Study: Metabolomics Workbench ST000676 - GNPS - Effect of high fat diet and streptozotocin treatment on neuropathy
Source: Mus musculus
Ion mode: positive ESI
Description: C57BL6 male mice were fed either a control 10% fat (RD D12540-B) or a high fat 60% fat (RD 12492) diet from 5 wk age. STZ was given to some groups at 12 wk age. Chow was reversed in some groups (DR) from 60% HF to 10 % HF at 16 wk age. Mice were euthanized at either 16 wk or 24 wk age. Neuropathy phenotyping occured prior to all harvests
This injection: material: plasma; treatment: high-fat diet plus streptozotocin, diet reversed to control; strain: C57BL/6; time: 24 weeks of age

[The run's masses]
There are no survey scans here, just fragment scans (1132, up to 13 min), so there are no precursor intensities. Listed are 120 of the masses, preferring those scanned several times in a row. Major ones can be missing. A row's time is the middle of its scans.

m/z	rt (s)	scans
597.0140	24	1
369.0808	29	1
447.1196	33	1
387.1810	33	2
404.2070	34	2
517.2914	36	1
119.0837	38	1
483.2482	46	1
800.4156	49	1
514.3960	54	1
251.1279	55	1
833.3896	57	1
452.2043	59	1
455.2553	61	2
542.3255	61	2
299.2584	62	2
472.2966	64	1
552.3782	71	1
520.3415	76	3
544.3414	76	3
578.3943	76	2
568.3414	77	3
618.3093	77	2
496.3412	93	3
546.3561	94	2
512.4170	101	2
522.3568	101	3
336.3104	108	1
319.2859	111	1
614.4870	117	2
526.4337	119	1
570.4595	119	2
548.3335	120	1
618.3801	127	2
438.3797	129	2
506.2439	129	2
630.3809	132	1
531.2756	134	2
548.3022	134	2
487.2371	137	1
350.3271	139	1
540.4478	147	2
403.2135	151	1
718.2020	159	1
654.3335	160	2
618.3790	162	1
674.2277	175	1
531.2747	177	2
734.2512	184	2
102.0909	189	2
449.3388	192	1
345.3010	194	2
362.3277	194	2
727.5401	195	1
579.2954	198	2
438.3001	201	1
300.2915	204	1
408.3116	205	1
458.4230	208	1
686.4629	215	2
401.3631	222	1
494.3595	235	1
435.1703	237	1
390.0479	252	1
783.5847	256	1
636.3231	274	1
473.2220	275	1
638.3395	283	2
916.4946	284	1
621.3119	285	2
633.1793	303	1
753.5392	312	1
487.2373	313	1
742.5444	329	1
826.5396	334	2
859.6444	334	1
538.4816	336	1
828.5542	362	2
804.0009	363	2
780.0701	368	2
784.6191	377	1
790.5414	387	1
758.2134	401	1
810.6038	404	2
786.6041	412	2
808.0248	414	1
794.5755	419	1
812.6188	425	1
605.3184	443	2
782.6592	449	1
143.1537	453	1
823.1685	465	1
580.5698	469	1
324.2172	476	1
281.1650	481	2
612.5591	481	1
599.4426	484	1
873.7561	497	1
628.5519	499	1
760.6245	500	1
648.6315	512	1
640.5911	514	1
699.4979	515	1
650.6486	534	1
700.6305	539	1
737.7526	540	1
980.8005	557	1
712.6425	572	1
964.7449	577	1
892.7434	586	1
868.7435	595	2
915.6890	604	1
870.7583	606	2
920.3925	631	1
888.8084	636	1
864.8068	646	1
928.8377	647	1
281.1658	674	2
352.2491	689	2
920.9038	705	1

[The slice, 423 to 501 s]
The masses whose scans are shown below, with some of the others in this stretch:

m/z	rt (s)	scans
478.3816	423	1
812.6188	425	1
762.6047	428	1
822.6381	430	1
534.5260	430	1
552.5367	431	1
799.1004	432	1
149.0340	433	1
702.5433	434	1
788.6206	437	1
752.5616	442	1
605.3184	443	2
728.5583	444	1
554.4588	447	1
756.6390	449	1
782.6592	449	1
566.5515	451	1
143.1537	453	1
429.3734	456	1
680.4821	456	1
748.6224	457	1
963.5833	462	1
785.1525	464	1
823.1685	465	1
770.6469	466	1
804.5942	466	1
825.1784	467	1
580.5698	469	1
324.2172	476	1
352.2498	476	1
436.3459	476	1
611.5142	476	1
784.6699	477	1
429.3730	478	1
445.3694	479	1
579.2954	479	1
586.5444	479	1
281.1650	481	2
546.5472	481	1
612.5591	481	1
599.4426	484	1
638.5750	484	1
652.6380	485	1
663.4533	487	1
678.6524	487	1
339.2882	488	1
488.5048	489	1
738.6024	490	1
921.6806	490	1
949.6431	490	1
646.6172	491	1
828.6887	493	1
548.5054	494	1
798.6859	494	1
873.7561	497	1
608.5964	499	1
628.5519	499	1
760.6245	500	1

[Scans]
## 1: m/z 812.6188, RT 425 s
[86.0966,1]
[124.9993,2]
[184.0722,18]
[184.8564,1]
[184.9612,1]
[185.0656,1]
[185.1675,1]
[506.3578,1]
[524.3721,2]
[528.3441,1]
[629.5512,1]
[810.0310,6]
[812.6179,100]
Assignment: Fragments are those of a phosphatidylcholine. Mass fits PC 38:3, C46H86NO8P, as [M+H]+.
Fragment ions:
  86.0966: C5H12N+
  124.9993: C2H6O4P+
  184.0722: C5H15NO4P+
  524.3721: C26H55NO7P+
  528.3441: C28H51NO6P+
  812.6179: C46H87NO8P+ precursor

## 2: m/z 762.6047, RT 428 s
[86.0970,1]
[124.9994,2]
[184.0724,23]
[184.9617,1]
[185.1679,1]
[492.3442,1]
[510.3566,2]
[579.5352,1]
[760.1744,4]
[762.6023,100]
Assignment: phosphatidylcholine; PC 34:0; C42H84NO8P; [M+H]+.
Fragment ions:
  124.9994: C2H6O4P+
  184.0724: C5H15NO4P+
  492.3442: C25H51NO6P+
  510.3566: C25H53NO7P+
  762.6023: C42H85NO8P+ precursor

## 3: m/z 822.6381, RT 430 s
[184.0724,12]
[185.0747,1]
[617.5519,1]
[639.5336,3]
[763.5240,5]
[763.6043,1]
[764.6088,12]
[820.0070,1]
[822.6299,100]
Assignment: [M+H]+ of PC O-40:5, C48H88NO7P (rule-based lipid annotation).
Fragment ions:
  184.0724: C5H15NO4P+
  617.5519: C40H73O4+
  822.6299: C48H89NO7P+ precursor

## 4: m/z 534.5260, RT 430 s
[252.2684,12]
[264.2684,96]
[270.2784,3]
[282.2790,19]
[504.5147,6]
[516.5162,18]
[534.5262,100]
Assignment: The ion is C35H68NO2+. (p = 1.00).
Fragment ions:
  252.2684: C17H34N+
  264.2684: C18H34N+
  282.2790: C18H36NO+
  504.5147: C34H66NO+ (CH2O lost)
  516.5162: C35H66NO+ (H2O lost)
  534.5262: C35H68NO2+ precursor

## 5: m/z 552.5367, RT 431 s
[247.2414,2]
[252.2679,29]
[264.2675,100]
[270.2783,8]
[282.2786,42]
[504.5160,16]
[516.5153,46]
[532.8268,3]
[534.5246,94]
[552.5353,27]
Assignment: Level 3: Cer 18:1;O2/17:0 | C35H69NO3 | [M+H]+.
Fragment ions:
  252.2679: C17H34N+
  264.2675: C18H34N+
  270.2783: C17H36NO+
  282.2786: C18H36NO+
  504.5160: C34H66NO+ (CH4O2 lost)
  516.5153: C35H66NO+ (2 H2O lost)
  534.5246: C35H68NO2+ (H2O lost)
  552.5353: C35H70NO3+ precursor

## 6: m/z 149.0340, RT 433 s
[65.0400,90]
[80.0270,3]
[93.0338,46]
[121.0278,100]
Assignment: Tentative composition C7H5N2O2+.

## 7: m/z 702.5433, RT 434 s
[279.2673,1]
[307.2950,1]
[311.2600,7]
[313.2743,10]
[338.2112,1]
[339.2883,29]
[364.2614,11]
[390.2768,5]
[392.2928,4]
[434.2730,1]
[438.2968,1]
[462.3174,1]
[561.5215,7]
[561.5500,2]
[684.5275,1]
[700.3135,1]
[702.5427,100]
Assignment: C39H77NO7P+; most likely C39H76NO7P as [M+H]+. No structure assigned. (p = 0.99). Likely class: Glycerophospholipids.
Fragment ions:
  313.2743: C19H37O3+
  339.2883: C21H39O3+
  390.2768: C20H41NO4P+
  392.2928: C20H43NO4P+
  561.5215: C37H69O3+ (C2H8NO4P lost)
  702.5427: C39H77NO7P+ precursor

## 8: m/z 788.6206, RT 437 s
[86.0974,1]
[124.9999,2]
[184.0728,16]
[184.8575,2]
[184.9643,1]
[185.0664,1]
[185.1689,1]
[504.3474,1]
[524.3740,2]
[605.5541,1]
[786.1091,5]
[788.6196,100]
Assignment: phosphatidylcholine; PC 36:1; C44H86NO8P; [M+H]+. Only the total of carbons and double bonds is known.
Fragment ions:
  86.0974: C5H12N+
  124.9999: C2H6O4P+
  184.0728: C5H15NO4P+
  524.3740: C26H55NO7P+
  788.6196: C44H87NO8P+ precursor

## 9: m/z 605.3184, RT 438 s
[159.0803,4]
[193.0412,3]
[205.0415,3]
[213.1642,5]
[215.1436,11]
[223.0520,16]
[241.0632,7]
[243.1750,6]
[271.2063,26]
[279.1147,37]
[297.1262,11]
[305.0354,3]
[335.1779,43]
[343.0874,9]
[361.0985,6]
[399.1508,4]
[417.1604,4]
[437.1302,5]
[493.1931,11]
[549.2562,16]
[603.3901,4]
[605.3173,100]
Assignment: Formula C33H50O6P2, ion [M+H]+. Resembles Bis (2,4-di-tert-butylphenyl) pentaerythritol diphosphite (CC(C)(C)c1ccc(OP2OCC3(CO2)COP(Oc2ccc(C(C)(C)C)cc2C(C)(C)C)OC3)c(C(C)(C)C)c1) but not peak for peak; possibly an isomer.
Fragment ions:
  159.0803: C11H11O+
  213.1642: C16H21+
  215.1436: C15H19O+
  243.1750: C17H23O+
  271.2063: C19H27O+
  335.1779: C19H28O3P+
  605.3173: C33H51O6P2+ precursor

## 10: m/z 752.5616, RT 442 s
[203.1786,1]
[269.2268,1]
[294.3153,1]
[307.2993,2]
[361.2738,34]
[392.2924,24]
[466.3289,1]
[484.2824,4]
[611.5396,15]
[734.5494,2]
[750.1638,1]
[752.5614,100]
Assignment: [M+H]+ of PE O-38:5, C43H78NO7P. (p = 0.99).
Fragment ions:
  203.1786: C15H23+
  307.2993: C21H39O+
  361.2738: C23H37O3+
  484.2824: C25H43NO6P+
  611.5396: C41H71O3+ (C2H8NO4P lost)
  734.5494: C43H77NO6P+ (H2O lost)
  752.5614: C43H79NO7P+ precursor

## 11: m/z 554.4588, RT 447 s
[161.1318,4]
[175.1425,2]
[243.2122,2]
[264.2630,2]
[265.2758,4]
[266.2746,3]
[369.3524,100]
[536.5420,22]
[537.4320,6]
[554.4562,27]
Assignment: Ranked ion formulas (unconfirmed): C36H60NO3+ 0.78. If C36H60NO3+: assigned ions: 537.4320 C36H57O3+, 369.3524 C27H45+. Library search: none.

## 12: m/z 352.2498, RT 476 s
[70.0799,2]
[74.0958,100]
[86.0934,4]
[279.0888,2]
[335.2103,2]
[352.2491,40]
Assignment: The ion is C20H34NO4+. (p = 0.97).
Fragment ions:
  74.0958: C4H12N+
  352.2491: C20H34NO4+ precursor

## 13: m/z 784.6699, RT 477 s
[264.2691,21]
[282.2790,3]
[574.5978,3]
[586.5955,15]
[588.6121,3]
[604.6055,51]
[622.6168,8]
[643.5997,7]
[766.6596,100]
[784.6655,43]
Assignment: C46H90NO8+; most likely C46H89NO8 as [M+H]+. No structure assigned. (p = 1.00). Likely class: Sphingolipids.
Fragment ions:
  264.2691: C18H34N+
  604.6055: C40H78NO2+ (C6H12O6 lost)
  622.6168: C40H80NO3+ (C6H10O5 lost)
  643.5997: C43H79O3+
  766.6596: C46H88NO7+ (H2O lost)
  784.6655: C46H90NO8+ precursor

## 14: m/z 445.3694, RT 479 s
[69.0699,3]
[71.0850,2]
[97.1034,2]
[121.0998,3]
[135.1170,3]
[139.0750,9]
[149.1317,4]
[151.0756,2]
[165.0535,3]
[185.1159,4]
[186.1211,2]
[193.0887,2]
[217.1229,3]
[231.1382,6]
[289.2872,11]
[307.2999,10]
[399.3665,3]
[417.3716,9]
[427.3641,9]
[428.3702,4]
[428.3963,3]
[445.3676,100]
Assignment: The ion is C29H49O3+. Possibly formed in the source. (p = 0.98).
Fragment ions:
  69.0699: C5H9+
  71.0850: C5H11+
  121.0998: C9H13+
  135.1170: C10H15+
  139.0750: C8H11O2+
  149.1317: C11H17+
  151.0756: C9H11O2+
  165.0535: C9H9O3+
  185.1159: C10H17O3+
  217.1229: C14H17O2+
  231.1382: C15H19O2+
  289.2872: C21H37+ (C8H12O3 lost)
  307.2999: C21H39O+ (C8H10O2 lost)
  417.3716: C28H49O2+ (CO lost)
  445.3676: C29H49O3+ precursor

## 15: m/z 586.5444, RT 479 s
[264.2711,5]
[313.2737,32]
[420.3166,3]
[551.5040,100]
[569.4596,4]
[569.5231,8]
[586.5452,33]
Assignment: Fragments are those of a diacylglycerol. Mass fits DG 16:0_16:0, C35H68O5, as [M+NH4]+.
Fragment ions:
  313.2737: C19H37O3+
  551.5040: C35H67O4+ (H2O + NH3 lost)
  586.5452: C35H72NO5+ precursor

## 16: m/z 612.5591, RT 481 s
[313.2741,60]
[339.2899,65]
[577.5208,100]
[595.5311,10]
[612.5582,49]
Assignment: diacylglycerol; DG 16:0_18:1; C37H70O5; [M+NH4]+. Double-bond positions are not determined.
Fragment ions:
  313.2741: C19H37O3+
  339.2899: C21H39O3+
  577.5208: C37H69O4+ (H2O + NH3 lost)
  595.5311: C37H71O5+ (NH3 lost)
  612.5582: C37H74NO5+ precursor

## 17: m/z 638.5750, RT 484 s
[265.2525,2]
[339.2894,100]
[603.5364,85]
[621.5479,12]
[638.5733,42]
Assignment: diacylglycerol; DG 18:1_18:1; C39H72O5; [M+NH4]+. Double-bond positions are not determined.
Fragment ions:
  339.2894: C21H39O3+
  603.5364: C39H71O4+ (H2O + NH3 lost)
  621.5479: C39H73O5+ (NH3 lost)
  638.5733: C39H76NO5+ precursor

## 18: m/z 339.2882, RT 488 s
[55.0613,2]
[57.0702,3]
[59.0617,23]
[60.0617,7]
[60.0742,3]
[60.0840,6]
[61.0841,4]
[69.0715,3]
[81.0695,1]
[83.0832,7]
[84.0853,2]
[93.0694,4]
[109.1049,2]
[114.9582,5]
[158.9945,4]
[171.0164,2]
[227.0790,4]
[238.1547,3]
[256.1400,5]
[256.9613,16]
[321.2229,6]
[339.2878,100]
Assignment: By mass alone: 93.0694 C7H9+, 81.0695 C6H9+, 57.0702 C4H9+. No confident formula. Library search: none.

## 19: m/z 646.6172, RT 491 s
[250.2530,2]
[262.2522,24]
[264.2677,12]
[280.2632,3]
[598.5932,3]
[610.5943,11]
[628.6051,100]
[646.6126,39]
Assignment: C42H80NO3+; most likely C42H79NO3 as [M+H]+. No structure assigned. (p = 0.99). Likely class: Sphingolipids.
Fragment ions:
  262.2522: C18H32N+
  264.2677: C18H34N+
  610.5943: C42H76NO+ (2 H2O lost)
  628.6051: C42H78NO2+ (H2O lost)
  646.6126: C42H80NO3+ precursor

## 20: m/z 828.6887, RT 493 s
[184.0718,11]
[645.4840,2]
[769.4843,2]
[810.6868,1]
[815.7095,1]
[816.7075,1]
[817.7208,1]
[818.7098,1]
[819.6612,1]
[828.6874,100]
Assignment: Level 3: PC O-40:2 | C48H94NO7P | [M+H]+.
Fragment ions:
  184.0718: C5H15NO4P+
  645.4840: C36H70O7P+ (C12H25N lost)
  828.6874: C48H95NO7P+ precursor

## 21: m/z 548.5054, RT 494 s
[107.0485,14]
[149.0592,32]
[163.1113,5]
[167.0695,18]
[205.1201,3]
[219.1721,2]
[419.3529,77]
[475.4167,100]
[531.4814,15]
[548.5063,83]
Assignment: The ion is C35H66NO3+. (p = 1.00).
Fragment ions:
  107.0485: C7H7O+
  149.0592: C9H9O2+
  163.1113: C11H15O+
  167.0695: C9H11O3+
  419.3529: C27H47O3+ (C8H19N lost)
  475.4167: C31H55O3+ (C4H11N lost)
  548.5063: C35H66NO3+ precursor

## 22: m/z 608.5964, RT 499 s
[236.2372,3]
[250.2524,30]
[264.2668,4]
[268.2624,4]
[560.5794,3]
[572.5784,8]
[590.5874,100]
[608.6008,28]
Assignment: C39H78NO3+; most likely C39H77NO3 as [M+H]+. No structure assigned. (p = 0.99). Likely class: Sphingolipids.
Fragment ions:
  250.2524: C17H32N+
  264.2668: C18H34N+
  572.5784: C39H74NO+ (2 H2O lost)
  590.5874: C39H76NO2+ (H2O lost)
  608.6008: C39H78NO3+ precursor

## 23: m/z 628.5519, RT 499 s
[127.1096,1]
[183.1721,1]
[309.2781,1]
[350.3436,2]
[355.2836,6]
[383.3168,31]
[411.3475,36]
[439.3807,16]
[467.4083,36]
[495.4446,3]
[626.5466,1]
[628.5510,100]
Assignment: triacylglycerol; TG 34:0; C37H70O6; [M+NH4]+. Only the total of carbons and double bonds is known.
Fragment ions:
  350.3436: C23H44NO+
  355.2836: C21H39O4+
  383.3168: C23H43O4+
  411.3475: C25H47O4+
  467.4083: C29H55O4+ (C8H19NO2 lost)
  628.5510: C37H74NO6+ precursor

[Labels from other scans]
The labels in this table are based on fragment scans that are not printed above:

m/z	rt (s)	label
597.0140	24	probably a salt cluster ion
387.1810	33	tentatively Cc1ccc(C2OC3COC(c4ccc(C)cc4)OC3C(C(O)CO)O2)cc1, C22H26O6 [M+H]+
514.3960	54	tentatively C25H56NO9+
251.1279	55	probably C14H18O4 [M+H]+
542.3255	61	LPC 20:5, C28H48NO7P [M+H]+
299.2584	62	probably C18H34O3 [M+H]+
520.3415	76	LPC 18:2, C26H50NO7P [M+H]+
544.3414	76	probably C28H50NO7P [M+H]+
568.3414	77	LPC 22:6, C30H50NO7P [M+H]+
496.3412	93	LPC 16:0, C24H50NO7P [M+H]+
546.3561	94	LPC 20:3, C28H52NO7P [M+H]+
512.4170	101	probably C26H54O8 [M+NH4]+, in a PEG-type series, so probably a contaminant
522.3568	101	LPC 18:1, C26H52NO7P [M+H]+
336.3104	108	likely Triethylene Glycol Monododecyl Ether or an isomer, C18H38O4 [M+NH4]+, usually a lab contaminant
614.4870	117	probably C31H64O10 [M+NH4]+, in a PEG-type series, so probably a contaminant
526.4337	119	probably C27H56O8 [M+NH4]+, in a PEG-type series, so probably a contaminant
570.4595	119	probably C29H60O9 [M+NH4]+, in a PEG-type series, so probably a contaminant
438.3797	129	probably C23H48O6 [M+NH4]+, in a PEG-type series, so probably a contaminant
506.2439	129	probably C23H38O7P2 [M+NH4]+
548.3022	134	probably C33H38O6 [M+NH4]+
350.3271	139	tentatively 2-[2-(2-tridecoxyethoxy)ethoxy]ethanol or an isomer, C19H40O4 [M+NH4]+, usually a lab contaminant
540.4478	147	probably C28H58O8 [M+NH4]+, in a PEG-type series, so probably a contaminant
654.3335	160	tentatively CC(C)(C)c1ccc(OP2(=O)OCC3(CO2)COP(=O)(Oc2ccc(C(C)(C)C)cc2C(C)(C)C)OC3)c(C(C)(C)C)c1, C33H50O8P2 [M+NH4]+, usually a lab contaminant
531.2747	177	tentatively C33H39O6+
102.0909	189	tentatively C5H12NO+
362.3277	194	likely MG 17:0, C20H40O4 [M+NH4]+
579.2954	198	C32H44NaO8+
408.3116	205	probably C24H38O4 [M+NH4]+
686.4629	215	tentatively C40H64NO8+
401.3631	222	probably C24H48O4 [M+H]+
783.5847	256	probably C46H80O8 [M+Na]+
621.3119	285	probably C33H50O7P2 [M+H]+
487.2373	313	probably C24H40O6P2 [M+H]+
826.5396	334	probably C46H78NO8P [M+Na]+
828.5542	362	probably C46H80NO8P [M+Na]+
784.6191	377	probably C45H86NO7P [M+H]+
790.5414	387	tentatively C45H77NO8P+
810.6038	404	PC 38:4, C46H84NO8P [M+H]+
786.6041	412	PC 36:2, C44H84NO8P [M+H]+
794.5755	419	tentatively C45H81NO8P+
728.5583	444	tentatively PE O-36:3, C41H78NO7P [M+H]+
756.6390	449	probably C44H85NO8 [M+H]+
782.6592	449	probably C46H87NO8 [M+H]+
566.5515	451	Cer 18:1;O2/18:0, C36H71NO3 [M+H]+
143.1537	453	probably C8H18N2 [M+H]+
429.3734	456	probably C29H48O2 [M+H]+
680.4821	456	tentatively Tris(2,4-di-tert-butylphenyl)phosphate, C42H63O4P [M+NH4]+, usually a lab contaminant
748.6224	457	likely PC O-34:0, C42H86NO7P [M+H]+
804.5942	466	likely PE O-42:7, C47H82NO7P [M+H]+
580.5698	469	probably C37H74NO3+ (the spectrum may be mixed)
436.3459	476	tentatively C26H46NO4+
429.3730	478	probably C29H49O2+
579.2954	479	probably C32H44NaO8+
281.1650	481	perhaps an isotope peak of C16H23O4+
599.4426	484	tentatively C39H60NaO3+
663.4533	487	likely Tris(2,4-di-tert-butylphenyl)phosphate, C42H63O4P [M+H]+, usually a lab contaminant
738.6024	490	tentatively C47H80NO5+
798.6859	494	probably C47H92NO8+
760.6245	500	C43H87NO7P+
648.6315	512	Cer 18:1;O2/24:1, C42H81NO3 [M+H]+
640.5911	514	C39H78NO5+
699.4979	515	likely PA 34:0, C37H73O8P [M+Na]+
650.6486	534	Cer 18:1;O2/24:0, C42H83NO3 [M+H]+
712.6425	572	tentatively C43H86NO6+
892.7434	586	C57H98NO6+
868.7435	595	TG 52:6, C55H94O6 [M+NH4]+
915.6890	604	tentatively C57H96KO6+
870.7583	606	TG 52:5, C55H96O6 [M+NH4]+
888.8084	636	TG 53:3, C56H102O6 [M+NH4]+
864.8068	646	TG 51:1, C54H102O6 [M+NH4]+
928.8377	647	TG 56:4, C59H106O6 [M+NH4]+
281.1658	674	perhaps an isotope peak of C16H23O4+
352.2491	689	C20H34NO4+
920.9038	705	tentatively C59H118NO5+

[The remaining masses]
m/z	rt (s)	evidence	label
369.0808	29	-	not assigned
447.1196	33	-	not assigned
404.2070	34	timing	probably [M+NH4]+ of the molecule that gives 387.1810 (C22H26O6)
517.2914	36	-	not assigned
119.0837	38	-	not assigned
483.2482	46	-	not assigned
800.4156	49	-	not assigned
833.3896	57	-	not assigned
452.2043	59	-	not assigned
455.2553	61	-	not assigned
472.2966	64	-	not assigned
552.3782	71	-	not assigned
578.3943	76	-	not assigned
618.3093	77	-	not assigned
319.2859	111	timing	probably [M+H]+ of the molecule that gives 336.3104 (likely Triethylene Glycol Monododecyl Ether or an isomer), usually a lab contaminant
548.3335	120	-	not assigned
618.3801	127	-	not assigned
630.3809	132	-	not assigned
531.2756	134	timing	probably [M+H]+ of the molecule that gives 548.3022 (C33H38O6)
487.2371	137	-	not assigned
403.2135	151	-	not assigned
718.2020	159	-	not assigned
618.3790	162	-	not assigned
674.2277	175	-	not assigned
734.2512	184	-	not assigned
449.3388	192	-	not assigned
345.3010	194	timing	probably [M+H]+ of the molecule that gives 362.3277 (likely MG 17:0)
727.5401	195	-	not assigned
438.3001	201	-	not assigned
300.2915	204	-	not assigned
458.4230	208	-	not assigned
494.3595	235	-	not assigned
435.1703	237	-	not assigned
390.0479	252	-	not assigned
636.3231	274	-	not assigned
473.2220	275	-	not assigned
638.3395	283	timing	probably [M+NH4]+ of the molecule that gives 621.3119 (C33H50O7P2)
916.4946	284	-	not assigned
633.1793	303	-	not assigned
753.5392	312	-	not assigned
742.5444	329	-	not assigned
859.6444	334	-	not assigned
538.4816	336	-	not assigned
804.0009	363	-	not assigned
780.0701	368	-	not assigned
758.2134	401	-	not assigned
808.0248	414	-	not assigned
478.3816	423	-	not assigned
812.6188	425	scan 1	PC 38:3, C46H86NO8P [M+H]+
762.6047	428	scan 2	PC 34:0, C42H84NO8P [M+H]+
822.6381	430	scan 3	PC O-40:5, C48H88NO7P [M+H]+
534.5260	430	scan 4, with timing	probably [M+H-H2O]+ of the molecule that gives 552.5367 (Cer 18:1;O2/17:0)
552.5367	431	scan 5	Cer 18:1;O2/17:0, C35H69NO3 [M+H]+
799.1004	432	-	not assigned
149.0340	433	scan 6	tentatively C7H5N2O2+
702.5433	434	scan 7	probably C39H76NO7P [M+H]+
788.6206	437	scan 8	PC 36:1, C44H86NO8P [M+H]+
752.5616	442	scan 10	PE O-38:5, C43H78NO7P [M+H]+
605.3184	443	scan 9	tentatively Bis (2,4-di-tert-butylphenyl) pentaerythritol diphosphite or an isomer, C33H50O6P2 [M+H]+, usually a lab contaminant
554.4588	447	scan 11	not assigned
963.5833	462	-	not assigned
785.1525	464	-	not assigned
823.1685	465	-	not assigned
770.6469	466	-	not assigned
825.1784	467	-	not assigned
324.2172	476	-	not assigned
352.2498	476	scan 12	C20H34NO4+
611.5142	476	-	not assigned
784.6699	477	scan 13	probably C46H89NO8 [M+H]+
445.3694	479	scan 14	C29H49O3+
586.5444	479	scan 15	DG 16:0_16:0, C35H68O5 [M+NH4]+
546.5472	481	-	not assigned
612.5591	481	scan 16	DG 16:0_18:1, C37H70O5 [M+NH4]+
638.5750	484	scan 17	DG 18:1_18:1, C39H72O5 [M+NH4]+
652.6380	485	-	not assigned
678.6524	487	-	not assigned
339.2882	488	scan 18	not assigned
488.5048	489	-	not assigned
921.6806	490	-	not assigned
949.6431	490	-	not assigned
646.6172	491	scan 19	probably C42H79NO3 [M+H]+
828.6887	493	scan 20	PC O-40:2, C48H94NO7P [M+H]+
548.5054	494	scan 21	C35H66NO3+
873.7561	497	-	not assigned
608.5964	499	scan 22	probably C39H77NO3 [M+H]+
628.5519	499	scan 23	TG 34:0, C37H70O6 [M+NH4]+
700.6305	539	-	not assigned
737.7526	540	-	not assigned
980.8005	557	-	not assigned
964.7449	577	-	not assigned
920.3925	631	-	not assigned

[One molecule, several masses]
- At 33 s, 2 masses probably come from one molecule, tentatively Cc1ccc(C2OC3COC(c4ccc(C)cc4)OC3C(C(O)CO)O2)cc1 (C22H26O6): 387.1810 [M+H]+ and 404.2070 [M+NH4]+.
- At 108 s, 2 masses probably come from one molecule, likely Triethylene Glycol Monododecyl Ether or an isomer (C18H38O4), usually a lab contaminant: 336.3104 [M+NH4]+ and 319.2859 [M+H]+.
- At 134 s, 2 masses probably come from one molecule, C33H38O6: 548.3022 [M+NH4]+ and 531.2756 [M+H]+.
- At 194 s, 2 masses probably come from one molecule, likely MG 17:0 (C20H40O4): 362.3277 [M+NH4]+ and 345.3010 [M+H]+.
- At 285 s, 2 masses probably come from one molecule, C33H50O7P2: 621.3119 [M+H]+ and 638.3395 [M+NH4]+.
- At 431 s, 2 masses probably come from one molecule, Cer 18:1;O2/17:0 (C35H69NO3): 552.5367 [M+H]+ and 534.5260 [M+H-H2O]+.